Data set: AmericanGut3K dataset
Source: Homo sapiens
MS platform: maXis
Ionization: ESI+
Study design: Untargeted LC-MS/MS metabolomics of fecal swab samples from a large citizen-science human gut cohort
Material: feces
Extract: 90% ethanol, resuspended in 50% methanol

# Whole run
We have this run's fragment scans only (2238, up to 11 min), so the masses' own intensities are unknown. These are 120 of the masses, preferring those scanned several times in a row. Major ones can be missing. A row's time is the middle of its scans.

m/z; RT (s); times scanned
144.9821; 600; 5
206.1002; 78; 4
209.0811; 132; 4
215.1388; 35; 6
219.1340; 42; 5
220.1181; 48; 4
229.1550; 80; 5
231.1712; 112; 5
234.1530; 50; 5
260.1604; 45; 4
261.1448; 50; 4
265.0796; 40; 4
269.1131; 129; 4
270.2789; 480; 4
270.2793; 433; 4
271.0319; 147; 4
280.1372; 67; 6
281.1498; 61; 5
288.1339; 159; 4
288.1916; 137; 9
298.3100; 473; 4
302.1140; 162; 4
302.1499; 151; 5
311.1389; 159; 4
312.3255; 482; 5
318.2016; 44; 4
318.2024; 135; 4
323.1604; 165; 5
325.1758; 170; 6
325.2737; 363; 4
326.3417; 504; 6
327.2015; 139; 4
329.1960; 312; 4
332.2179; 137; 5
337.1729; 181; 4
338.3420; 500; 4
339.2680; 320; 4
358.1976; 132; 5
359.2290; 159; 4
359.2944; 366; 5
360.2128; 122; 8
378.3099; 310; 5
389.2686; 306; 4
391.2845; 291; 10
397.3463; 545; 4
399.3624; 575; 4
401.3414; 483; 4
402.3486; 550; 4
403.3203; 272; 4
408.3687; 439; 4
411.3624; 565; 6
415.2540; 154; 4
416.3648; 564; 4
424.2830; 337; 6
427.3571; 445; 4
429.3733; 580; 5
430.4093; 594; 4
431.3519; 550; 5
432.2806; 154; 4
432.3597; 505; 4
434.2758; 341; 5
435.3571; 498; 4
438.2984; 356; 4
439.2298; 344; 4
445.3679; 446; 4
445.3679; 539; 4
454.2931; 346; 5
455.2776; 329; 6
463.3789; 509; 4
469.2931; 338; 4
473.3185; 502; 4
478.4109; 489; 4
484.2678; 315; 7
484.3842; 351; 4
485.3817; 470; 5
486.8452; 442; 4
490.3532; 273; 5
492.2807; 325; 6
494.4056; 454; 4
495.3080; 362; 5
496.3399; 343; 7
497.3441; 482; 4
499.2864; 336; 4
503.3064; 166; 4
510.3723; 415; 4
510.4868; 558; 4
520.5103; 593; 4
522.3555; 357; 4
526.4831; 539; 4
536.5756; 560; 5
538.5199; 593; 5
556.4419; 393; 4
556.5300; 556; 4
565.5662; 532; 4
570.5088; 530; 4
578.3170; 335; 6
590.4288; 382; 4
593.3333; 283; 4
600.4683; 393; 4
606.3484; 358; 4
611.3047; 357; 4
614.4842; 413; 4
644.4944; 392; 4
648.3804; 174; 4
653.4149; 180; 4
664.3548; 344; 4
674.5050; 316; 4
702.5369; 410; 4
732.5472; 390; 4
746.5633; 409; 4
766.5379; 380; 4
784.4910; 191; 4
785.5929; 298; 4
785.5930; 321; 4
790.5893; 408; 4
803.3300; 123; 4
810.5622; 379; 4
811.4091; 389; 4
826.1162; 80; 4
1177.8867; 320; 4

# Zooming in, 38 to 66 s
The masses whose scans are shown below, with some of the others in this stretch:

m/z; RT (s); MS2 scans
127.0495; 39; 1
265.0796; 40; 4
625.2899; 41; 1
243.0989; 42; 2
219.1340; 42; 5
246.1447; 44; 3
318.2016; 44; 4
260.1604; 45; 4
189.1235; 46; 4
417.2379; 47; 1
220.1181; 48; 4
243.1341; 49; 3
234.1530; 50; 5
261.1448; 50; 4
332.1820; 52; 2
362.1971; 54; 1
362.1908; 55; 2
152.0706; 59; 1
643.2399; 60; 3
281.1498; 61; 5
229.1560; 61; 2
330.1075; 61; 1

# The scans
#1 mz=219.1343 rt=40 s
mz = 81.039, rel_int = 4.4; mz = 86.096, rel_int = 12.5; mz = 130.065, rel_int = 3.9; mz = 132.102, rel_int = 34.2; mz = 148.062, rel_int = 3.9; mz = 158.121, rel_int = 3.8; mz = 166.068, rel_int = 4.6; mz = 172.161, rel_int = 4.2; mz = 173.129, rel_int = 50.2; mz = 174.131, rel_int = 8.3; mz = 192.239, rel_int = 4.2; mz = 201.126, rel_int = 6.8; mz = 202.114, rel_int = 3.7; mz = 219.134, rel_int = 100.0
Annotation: Ion C9H19N2O4+, likely [M+H]+ of C9H18N2O4; structure open. Confidence 0.98.
Candidates for C9H18N2O4 [M+H]+, with the chance of each: Serylleucine, CC(C)CC(NC(=O)C(N)CO)C(=O)O: 21% | CC(C)CC(NC(=O)C(O)CN)C(=O)O: 21% | none of these: 58%
Assigned peaks: 219.134 = C9H19N2O4+ precursor | 173.129 = C8H17N2O2+ (loss of CH2O2) | 132.102 = C6H14NO2+ (loss of C3H5NO2) | 130.065 = C9H8N+ | 86.096 = C5H12N+ (loss of C4H7NO4)

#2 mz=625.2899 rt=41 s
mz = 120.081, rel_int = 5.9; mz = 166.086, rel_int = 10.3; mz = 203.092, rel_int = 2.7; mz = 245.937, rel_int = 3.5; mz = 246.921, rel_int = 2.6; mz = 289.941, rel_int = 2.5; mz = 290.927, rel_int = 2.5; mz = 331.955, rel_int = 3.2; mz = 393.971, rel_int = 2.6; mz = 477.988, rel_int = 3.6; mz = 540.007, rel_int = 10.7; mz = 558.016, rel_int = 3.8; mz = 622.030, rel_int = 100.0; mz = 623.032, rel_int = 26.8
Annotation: Fragments with one fitting formula: 166.086 C9H12NO2+, 120.081 C8H10N+. No formula scored well. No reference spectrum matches.

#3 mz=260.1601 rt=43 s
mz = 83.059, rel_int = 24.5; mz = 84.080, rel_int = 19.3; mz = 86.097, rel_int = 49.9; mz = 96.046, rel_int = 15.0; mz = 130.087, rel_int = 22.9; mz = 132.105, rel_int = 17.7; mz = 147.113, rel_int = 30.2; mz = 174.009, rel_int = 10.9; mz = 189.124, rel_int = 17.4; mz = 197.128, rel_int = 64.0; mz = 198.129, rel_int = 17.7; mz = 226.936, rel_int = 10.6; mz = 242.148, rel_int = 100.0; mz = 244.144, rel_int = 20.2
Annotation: The ion is C11H22N3O4+.

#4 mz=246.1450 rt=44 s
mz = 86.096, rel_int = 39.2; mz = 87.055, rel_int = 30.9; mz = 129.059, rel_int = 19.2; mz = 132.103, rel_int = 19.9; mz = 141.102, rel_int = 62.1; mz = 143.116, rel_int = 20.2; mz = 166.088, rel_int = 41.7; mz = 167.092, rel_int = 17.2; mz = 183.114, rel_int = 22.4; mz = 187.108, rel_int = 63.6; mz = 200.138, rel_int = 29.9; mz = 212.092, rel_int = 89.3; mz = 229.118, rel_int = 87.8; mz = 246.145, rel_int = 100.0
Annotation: The ion is C10H20N3O4+. A better scan would help confirm this.

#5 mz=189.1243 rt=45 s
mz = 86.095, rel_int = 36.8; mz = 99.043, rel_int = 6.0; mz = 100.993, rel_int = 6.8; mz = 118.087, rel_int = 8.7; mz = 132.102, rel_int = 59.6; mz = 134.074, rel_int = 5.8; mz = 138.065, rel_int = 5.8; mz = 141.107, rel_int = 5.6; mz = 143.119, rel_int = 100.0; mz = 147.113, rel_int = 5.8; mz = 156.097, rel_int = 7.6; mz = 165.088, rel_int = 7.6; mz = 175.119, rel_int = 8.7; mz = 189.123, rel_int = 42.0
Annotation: Ion formula probably C8H17N2O3+. A better scan would help confirm this.

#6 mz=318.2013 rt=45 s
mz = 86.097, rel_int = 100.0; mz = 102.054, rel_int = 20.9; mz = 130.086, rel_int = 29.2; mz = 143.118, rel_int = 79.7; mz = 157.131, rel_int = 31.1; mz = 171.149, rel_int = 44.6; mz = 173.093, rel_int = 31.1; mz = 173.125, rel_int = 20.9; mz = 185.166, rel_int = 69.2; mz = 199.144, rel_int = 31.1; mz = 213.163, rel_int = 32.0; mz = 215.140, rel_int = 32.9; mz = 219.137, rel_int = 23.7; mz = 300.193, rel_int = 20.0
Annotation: Fragments with one fitting formula: 143.118 C7H15N2O+, 102.054 C4H8NO2+, 86.097 C5H12N+. No formula scored well. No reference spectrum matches.

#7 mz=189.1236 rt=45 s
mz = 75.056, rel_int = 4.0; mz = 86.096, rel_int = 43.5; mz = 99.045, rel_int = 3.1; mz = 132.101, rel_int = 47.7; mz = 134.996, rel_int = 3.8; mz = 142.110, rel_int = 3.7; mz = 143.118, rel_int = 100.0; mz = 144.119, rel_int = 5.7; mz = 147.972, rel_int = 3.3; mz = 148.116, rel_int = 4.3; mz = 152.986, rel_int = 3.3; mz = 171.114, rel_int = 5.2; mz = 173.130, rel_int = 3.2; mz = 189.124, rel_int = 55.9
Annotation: Likely Gly-Leu, CC(C)CC(NC(=O)CN)C(=O)O or a close isomer (C8H16N2O3, [M+H]+). A better scan would help confirm this. Confidence 0.76.
Assigned peaks: 189.124 = C8H17N2O3+ precursor | 143.118 = C7H15N2O+ (loss of CH2O2) | 132.101 = C6H14NO2+ (loss of C2H3NO) | 86.096 = C5H12N+ (loss of C3H5NO3)

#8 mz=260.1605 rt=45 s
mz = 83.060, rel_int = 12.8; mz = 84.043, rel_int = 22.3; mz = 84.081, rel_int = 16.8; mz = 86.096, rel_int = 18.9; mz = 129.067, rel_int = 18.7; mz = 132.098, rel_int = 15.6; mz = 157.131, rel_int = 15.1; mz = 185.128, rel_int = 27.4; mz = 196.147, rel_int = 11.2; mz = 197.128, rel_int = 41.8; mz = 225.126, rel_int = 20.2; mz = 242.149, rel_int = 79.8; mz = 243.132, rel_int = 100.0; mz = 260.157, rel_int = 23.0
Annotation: Ion formula probably C11H22N3O4+. A better scan would help confirm this.

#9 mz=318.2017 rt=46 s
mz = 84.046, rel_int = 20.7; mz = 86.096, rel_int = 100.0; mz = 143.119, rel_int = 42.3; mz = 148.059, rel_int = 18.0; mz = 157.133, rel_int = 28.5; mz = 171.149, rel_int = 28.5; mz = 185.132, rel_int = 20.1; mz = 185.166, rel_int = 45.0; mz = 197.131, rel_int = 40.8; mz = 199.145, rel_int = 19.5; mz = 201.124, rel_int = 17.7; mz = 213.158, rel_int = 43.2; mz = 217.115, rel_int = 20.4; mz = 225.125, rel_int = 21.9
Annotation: Fragments with one fitting formula: 171.149 C9H19N2O+, 86.096 C5H12N+. No formula scored well. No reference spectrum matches.

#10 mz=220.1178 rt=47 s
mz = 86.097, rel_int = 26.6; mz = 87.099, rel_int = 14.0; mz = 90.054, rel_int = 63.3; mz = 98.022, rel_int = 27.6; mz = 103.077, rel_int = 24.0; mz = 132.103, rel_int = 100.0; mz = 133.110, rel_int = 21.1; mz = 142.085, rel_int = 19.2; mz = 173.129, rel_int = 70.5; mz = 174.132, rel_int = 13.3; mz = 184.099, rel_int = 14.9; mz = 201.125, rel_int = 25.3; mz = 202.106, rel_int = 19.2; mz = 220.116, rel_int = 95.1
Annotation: Ion C9H18NO5+, likely [M+H]+ of C9H17NO5; structure open.

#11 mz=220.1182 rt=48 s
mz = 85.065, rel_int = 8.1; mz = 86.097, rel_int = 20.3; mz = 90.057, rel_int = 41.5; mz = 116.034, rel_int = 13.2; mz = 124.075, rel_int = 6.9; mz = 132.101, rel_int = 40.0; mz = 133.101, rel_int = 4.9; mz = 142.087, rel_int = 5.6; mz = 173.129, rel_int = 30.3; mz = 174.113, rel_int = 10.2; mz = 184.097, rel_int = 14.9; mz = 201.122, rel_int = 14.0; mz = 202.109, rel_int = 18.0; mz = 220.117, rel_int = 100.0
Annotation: Ion C9H18NO5+, likely [M+H]+ of C9H17NO5; structure open. Confidence 0.89.
Candidates for C9H17NO5 [M+H]+, with the chance of each: pantothenic acid, CC(C)(CO)C(O)C(=O)NCCC(=O)O: 35% | none of these: 65%
Assigned peaks: 220.117 = C9H18NO5+ precursor | 184.097 = C9H14NO3+ (loss of 2 H2O) | 174.113 = C8H16NO3+ (loss of CH2O2) | 142.087 = C7H12NO2+ (loss of C2H6O3) | 132.101 = C6H14NO2+ (loss of C3H4O3) | 124.075 = C7H10NO+ | 116.034 = C4H6NO3+ (loss of C5H12O2) | 86.097 = C5H12N+ (loss of C4H6O5) | 85.065 = C5H9O+ (loss of C4H9NO4)

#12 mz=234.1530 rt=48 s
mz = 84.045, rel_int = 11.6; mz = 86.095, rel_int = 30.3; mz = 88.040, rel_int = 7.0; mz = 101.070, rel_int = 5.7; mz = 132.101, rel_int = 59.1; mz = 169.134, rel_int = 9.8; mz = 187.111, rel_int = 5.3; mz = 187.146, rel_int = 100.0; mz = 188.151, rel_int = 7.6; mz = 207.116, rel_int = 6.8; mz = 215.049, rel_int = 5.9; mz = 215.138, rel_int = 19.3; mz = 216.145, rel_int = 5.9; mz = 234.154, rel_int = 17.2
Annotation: Fragments with one fitting formula: 88.040 C3H6NO2+. No formula scored well. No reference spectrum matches.

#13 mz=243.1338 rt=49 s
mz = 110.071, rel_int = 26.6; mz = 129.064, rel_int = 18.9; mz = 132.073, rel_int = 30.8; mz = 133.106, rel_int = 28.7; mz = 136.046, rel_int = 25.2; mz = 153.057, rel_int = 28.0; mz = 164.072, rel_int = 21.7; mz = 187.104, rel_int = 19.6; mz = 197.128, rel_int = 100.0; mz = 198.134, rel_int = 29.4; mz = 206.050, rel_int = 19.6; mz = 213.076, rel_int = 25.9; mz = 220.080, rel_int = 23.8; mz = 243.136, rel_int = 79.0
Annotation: Ion formula probably C11H19N2O4+.

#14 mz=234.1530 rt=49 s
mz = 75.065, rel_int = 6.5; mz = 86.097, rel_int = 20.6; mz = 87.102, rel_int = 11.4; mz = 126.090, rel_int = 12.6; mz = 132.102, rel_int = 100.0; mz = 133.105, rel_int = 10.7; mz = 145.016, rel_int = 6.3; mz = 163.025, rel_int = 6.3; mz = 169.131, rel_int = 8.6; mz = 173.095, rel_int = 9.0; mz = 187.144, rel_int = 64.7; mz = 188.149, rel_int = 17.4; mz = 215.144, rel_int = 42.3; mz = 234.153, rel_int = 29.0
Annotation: Fragments with one fitting formula: 132.102 C6H14NO2+, 86.097 C5H12N+. No formula scored well. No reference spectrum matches.

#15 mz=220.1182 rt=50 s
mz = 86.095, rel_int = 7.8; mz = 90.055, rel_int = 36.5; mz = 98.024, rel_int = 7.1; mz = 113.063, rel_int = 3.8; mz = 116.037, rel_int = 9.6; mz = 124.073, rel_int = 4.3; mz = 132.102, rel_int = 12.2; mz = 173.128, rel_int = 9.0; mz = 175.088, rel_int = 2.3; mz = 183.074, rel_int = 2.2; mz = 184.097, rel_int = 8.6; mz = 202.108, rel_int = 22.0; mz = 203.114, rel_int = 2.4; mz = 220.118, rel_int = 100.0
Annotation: [M+H]+ of C9H17NO5; best candidate, uncertain: pantothenic acid, CC(C)(CO)C(O)C(=O)NCCC(=O)O. A better scan would help confirm this. Confidence 0.54.
Candidates for C9H17NO5 [M+H]+, with the chance of each: pantothenic acid, CC(C)(CO)C(O)C(=O)NCCC(=O)O: 54% | none of these: 46%
Assigned peaks: 220.118 = C9H18NO5+ precursor | 202.108 = C9H16NO4+ (loss of H2O) | 184.097 = C9H14NO3+ (loss of 2 H2O) | 132.102 = C6H14NO2+ (loss of C3H4O3) | 98.024 = C4H4NO2+ | 90.055 = C3H8NO2+ (loss of C6H10O3)

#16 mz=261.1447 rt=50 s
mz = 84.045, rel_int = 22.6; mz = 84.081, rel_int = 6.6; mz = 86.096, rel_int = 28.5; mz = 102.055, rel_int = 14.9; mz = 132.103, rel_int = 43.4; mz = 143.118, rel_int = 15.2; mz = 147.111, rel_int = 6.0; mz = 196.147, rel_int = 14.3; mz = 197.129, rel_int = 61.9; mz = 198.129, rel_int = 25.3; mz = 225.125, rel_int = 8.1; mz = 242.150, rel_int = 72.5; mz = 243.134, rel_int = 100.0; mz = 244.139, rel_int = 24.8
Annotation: Ion C11H21N2O5+, likely [M+H]+ of C11H20N2O5; structure open. Confidence 0.92. Class: Carboxylic acids and derivatives. A better scan would help confirm this.
Candidates for C11H20N2O5 [M+H]+, with the chance of each: gamma-Glutamylleucine, CC(C)CC(NC(=O)CCC(N)C(=O)O)C(=O)O: 29% | Glu-Leu, CC(C)CC(NC(=O)C(N)CCC(=O)O)C(=O)O: 6% | gamma-Glu-Ile, CCC(C)C(NC(=O)CCC(N)C(=O)O)C(=O)O: 3% | none of these: 62%
Assigned peaks: 243.134 = C11H19N2O4+ (loss of H2O) | 197.129 = C10H17N2O2+ (loss of CH2O2 + H2O) | 143.118 = C7H15N2O+ (loss of C4H6O4) | 132.103 = C6H14NO2+ (loss of C5H7NO3) | 102.055 = C4H8NO2+ (loss of C7H13NO3) | 86.096 = C5H12N+ (loss of C6H9NO5) | 84.081 = C5H10N+ (loss of C6H11NO5) | 84.045 = C4H6NO+ (loss of C7H15NO4)

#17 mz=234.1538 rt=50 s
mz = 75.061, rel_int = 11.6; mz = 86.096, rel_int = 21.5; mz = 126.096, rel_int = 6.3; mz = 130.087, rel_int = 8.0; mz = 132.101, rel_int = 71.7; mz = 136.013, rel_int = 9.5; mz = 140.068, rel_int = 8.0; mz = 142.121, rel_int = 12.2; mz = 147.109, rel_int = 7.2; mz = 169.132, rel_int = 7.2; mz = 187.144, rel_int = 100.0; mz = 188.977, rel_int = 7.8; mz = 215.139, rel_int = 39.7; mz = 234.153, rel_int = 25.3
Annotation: Fragments with one fitting formula: 130.087 C6H12NO2+, 86.096 C5H12N+. No formula scored well. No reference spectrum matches.

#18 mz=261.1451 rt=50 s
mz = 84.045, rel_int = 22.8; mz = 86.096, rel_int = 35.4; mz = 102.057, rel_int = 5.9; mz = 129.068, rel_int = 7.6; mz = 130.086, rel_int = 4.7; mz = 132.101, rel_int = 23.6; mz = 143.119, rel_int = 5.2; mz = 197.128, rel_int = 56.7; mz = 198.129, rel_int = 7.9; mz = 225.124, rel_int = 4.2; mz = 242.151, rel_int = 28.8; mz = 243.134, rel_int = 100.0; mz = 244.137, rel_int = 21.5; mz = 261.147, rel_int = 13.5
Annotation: [M+H]+ of C11H20N2O5; a weak lead is Glu-Leu, CC(C)CC(NC(=O)C(N)CCC(=O)O)C(=O)O or something close to it. Confidence 0.50. Class: Carboxylic acids and derivatives.
Candidates for C11H20N2O5 [M+H]+, with the chance of each: Glu-Leu, CC(C)CC(NC(=O)C(N)CCC(=O)O)C(=O)O: 18% | glutamylisoleucine, CCC(C)C(NC(=O)C(N)CCC(=O)O)C(=O)O: 14% | gamma-Glutamylleucine, CC(C)CC(NC(=O)CCC(N)C(=O)O)C(=O)O: 5% | none of these: 63%
Assigned peaks: 261.147 = C11H21N2O5+ precursor | 243.134 = C11H19N2O4+ (loss of H2O) | 225.124 = C11H17N2O3+ (loss of 2 H2O) | 197.128 = C10H17N2O2+ (loss of CH2O2 + H2O) | 132.101 = C6H14NO2+ (loss of C5H7NO3) | 130.086 = C6H12NO2+ (loss of C5H9NO3) | 86.096 = C5H12N+ (loss of C6H9NO5) | 84.045 = C4H6NO+ (loss of C7H15NO4)

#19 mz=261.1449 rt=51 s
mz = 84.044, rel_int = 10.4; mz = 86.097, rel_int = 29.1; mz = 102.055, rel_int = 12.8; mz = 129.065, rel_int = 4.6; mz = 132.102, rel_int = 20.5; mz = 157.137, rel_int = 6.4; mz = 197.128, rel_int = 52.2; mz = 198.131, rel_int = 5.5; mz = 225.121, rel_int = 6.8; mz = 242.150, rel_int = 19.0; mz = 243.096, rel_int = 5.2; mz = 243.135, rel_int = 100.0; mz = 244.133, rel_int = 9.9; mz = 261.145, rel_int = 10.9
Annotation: [M+H]+ of C11H20N2O5; a weak lead is Glu-Leu, CC(C)CC(NC(=O)C(N)CCC(=O)O)C(=O)O or something close to it. Confidence 0.50.
Candidates for C11H20N2O5 [M+H]+, with the chance of each: Glu-Leu, CC(C)CC(NC(=O)C(N)CCC(=O)O)C(=O)O: 18% | glutamylisoleucine, CCC(C)C(NC(=O)C(N)CCC(=O)O)C(=O)O: 14% | gamma-Glutamylleucine, CC(C)CC(NC(=O)CCC(N)C(=O)O)C(=O)O: 5% | none of these: 63%
Assigned peaks: 261.145 = C11H21N2O5+ precursor | 243.135 = C11H19N2O4+ (loss of H2O) | 197.128 = C10H17N2O2+ (loss of CH2O2 + H2O) | 132.102 = C6H14NO2+ (loss of C5H7NO3) | 129.065 = C5H9N2O2+ (loss of C6H12O3) | 102.055 = C4H8NO2+ (loss of C7H13NO3) | 86.097 = C5H12N+ (loss of C6H9NO5) | 84.044 = C4H6NO+ (loss of C7H15NO4)

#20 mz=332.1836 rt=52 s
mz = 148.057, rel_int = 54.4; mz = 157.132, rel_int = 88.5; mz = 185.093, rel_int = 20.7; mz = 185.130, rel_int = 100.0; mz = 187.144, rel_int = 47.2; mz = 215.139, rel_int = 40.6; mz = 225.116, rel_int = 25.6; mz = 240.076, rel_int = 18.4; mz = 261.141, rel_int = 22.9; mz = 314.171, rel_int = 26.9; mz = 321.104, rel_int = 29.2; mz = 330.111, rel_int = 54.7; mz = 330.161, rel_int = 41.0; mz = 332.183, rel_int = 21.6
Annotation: No formula scored well. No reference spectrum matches.

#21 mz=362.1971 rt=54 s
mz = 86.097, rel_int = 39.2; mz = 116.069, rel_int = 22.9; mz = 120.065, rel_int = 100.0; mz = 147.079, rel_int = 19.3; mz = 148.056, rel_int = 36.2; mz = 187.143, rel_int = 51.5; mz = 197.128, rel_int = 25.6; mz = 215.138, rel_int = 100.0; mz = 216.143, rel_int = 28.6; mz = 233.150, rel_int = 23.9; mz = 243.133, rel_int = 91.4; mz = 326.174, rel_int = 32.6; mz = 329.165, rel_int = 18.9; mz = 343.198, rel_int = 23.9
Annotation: Fragments with one fitting formula: 120.065 C4H10NO3+, 86.097 C5H12N+. No formula scored well. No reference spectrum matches.

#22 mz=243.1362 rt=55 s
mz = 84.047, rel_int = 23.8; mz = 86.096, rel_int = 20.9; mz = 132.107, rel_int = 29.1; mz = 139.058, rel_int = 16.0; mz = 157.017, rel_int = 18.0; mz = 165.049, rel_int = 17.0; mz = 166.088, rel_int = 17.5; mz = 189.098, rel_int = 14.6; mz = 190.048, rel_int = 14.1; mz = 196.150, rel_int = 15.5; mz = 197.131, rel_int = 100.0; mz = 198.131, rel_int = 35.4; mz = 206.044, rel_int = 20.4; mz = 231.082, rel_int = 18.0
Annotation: Precursor loses CH2O2 to 197.131. Fragments with one fitting formula: 86.096 C5H12N+. No formula scored well. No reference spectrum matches.

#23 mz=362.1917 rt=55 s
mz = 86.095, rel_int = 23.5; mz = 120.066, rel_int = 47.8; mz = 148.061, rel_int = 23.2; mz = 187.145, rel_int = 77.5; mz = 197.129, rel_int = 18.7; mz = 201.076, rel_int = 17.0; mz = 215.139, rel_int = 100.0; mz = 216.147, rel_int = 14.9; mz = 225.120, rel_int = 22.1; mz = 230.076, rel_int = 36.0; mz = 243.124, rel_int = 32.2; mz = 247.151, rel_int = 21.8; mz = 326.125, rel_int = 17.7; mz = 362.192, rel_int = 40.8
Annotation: Ion formula probably C15H28N3O7+.

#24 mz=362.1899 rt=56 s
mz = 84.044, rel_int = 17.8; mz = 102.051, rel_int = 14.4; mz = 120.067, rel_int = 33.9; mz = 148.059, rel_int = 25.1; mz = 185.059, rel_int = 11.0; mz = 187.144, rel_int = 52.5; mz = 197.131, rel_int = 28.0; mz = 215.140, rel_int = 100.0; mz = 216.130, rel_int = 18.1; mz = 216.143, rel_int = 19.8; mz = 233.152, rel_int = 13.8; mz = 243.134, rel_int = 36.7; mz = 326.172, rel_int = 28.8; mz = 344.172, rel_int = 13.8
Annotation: Fragments with one fitting formula: 84.044 C4H6NO+. No formula scored well. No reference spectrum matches.

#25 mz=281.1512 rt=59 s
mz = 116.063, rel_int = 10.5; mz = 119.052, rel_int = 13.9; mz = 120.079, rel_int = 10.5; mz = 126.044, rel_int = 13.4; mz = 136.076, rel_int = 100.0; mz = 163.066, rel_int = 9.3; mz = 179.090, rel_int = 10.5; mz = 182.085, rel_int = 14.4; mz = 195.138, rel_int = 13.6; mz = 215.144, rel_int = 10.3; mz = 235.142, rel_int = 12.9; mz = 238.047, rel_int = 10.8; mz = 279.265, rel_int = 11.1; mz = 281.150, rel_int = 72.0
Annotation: Fragments with one fitting formula: 136.076 C8H10NO+. No formula scored well. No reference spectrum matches.

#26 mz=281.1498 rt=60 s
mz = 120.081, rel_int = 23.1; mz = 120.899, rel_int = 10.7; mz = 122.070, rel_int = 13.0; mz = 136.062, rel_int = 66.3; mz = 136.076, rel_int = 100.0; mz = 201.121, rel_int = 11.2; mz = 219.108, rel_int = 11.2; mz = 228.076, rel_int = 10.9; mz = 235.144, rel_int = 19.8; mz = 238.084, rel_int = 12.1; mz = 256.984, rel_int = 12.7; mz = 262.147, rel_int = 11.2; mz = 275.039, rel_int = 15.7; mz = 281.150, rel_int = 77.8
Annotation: Ion formula probably C14H21N2O4+. Confidence 0.60.
Assigned peaks: 281.150 = C14H21N2O4+ precursor | 235.144 = C13H19N2O2+ (loss of CH2O2) | 136.076 = C8H10NO+ (loss of C6H11NO3) | 136.062 = C7H8N2O+• | 120.081 = C8H10N+ (loss of C6H11NO4)

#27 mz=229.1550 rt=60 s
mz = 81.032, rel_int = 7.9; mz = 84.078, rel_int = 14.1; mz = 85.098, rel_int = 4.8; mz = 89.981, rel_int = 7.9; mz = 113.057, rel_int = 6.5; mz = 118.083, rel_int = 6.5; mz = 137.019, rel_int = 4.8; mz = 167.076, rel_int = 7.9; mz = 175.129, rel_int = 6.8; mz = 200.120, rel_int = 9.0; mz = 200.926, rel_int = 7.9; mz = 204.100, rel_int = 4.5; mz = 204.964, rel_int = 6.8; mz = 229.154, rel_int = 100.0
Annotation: Ion formula probably C11H21N2O3+. A better scan would help confirm this.

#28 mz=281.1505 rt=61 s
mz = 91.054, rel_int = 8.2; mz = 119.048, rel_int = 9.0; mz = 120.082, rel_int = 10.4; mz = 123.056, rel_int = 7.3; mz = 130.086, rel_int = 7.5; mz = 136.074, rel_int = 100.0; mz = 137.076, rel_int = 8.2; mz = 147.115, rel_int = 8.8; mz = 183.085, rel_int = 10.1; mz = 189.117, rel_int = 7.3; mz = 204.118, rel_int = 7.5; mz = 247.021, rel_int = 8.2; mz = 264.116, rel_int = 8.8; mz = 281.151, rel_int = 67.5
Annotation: Ion formula probably C14H21N2O4+. Confidence 0.60.
Candidates for C14H20N2O4 [M+H]+, with the chance of each: Tyrosyl-Valine, CC(C)C(NC(=O)C(N)Cc1ccc(O)cc1)C(=O)O: 6% | CCCC(NC(=O)C(N)Cc1ccc(O)cc1)C(=O)O (in silico): 4% | none of these: 90%
Assigned peaks: 281.151 = C14H21N2O4+ precursor | 130.086 = C6H12NO2+ (loss of C8H9NO2) | 123.056 = C6H7N2O+ (loss of C8H14O3) | 120.082 = C8H10N+ (loss of C6H11NO4) | 91.054 = C7H7+ (loss of C7H14N2O4)

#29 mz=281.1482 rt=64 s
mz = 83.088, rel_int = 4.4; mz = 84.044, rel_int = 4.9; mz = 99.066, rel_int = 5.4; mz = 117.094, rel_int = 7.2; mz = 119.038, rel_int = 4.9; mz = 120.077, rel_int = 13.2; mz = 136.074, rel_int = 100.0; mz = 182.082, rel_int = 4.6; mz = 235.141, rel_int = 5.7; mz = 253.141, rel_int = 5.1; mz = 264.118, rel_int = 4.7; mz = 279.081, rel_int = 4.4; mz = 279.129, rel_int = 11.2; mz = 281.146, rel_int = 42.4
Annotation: The ion is C14H21N2O4+. A better scan would help confirm this.

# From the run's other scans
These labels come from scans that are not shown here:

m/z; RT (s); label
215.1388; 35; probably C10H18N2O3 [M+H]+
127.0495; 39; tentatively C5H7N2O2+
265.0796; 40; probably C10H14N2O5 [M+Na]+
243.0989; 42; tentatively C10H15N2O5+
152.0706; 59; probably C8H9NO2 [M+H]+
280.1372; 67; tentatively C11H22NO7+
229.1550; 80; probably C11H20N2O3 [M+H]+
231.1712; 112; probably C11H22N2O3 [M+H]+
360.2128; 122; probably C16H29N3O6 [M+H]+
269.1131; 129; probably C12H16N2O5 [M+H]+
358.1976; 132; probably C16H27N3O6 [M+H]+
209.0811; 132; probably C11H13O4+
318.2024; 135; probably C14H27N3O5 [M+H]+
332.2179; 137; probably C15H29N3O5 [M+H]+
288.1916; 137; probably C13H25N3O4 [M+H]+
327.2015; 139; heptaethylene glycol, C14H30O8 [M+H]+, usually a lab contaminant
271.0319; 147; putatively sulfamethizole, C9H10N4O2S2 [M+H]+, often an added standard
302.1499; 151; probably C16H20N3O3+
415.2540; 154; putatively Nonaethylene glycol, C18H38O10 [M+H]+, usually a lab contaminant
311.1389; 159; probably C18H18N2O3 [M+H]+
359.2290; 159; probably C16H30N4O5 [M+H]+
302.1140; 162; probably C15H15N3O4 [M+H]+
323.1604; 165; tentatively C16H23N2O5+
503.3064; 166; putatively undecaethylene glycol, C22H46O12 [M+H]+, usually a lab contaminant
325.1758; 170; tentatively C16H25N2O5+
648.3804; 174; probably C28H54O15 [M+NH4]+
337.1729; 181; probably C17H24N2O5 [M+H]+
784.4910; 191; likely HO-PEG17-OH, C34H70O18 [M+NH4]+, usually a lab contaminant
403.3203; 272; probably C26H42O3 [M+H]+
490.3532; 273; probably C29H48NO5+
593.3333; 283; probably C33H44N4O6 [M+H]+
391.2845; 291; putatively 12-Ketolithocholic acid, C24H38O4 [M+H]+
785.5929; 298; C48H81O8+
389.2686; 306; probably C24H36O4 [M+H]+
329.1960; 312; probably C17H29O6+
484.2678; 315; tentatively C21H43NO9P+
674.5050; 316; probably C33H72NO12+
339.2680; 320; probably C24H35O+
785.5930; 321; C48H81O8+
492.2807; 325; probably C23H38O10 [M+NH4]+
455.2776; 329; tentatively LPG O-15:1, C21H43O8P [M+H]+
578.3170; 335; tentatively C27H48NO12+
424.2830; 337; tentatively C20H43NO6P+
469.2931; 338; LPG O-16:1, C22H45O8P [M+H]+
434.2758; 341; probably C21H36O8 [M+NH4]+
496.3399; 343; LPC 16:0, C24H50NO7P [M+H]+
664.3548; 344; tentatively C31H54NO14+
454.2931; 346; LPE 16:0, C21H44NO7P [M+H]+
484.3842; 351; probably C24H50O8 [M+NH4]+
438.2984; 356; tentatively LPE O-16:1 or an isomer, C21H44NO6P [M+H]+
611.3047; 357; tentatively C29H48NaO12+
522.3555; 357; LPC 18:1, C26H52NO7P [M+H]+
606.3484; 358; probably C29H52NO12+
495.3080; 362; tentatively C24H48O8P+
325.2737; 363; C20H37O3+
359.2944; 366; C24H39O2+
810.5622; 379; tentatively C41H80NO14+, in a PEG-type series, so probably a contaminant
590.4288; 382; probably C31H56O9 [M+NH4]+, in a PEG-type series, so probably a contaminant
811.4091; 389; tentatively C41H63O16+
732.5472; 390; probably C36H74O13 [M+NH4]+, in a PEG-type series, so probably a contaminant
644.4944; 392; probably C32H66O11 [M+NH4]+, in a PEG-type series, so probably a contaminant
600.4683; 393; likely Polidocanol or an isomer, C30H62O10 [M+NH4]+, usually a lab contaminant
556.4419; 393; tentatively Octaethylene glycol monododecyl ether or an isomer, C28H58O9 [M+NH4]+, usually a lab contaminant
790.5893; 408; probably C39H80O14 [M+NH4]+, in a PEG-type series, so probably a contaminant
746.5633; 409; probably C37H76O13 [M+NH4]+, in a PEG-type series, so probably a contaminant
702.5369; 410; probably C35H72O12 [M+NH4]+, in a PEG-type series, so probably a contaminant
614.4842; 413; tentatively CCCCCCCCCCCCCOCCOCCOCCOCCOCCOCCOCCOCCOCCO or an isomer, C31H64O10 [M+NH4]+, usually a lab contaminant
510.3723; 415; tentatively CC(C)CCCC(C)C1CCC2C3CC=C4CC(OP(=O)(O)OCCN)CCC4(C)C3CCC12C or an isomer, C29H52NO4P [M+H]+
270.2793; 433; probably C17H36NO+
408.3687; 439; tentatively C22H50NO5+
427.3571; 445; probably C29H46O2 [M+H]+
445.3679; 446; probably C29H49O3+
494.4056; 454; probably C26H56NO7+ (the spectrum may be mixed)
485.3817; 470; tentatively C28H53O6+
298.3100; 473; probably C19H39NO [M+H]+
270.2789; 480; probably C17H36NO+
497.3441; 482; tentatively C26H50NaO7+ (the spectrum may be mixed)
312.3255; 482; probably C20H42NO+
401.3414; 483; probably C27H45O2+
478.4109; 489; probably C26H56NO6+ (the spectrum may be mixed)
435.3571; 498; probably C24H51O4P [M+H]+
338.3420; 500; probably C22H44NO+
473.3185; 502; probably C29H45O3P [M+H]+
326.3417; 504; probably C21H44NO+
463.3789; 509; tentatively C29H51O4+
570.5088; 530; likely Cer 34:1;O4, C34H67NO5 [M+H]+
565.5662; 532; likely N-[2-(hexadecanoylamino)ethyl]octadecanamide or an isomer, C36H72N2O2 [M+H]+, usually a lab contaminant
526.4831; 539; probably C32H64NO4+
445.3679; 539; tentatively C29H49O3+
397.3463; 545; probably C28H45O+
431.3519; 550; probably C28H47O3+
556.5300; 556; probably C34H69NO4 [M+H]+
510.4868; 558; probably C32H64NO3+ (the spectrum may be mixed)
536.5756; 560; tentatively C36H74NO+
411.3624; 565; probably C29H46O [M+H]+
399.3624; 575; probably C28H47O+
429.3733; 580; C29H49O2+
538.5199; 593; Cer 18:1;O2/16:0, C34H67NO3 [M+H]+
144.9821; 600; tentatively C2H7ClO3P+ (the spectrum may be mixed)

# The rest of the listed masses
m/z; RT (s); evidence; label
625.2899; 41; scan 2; unknown
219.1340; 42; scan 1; probably C9H18N2O4 [M+H]+
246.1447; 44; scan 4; probably C10H20N3O4+
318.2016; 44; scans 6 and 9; unknown
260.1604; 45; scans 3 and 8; probably C11H22N3O4+
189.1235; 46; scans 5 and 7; likely Gly-Leu or an isomer, C8H16N2O3 [M+H]+
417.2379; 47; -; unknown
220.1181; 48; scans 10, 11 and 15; tentatively pantothenic acid, C9H17NO5 [M+H]+
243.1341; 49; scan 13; tentatively C11H19N2O4+
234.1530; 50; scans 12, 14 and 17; unknown
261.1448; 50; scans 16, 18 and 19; tentatively Glu-Leu or an isomer, C11H20N2O5 [M+H]+
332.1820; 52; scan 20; unknown
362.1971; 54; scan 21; unknown
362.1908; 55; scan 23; tentatively C15H28N3O7+
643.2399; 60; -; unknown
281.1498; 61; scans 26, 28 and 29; tentatively C14H21N2O4+
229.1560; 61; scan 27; tentatively C11H21N2O3+
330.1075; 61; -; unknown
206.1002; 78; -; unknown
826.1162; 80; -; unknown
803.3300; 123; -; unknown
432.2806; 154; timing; probably [M+NH4]+ of the molecule that gives 415.2540 (putatively Nonaethylene glycol), usually a lab contaminant
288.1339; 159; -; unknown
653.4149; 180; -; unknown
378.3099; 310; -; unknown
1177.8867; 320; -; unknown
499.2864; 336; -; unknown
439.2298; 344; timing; probably [M+Na]+ of the molecule that gives 434.2758 (C21H36O8)
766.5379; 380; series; probably an ethoxylated polymer, one of a series 44.026 Da apart in neutral mass
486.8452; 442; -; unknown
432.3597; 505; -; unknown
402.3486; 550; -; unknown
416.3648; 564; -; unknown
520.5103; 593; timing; probably [M+H-H2O]+ of the molecule that gives 538.5199 (Cer 18:1;O2/16:0)
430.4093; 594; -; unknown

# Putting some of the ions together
- At 154 s, 2 masses probably come from one molecule, putatively Nonaethylene glycol (C18H38O10), usually a lab contaminant: 415.2540 [M+H]+ and 432.2806 [M+NH4]+.
- At 341 s, 2 masses probably come from one molecule, C21H36O8: 434.2758 [M+NH4]+ and 439.2298 [M+Na]+.
- At 593 s, 2 masses probably come from one molecule, Cer 18:1;O2/16:0 (C34H67NO3): 538.5199 [M+H]+ and 520.5103 [M+H-H2O]+.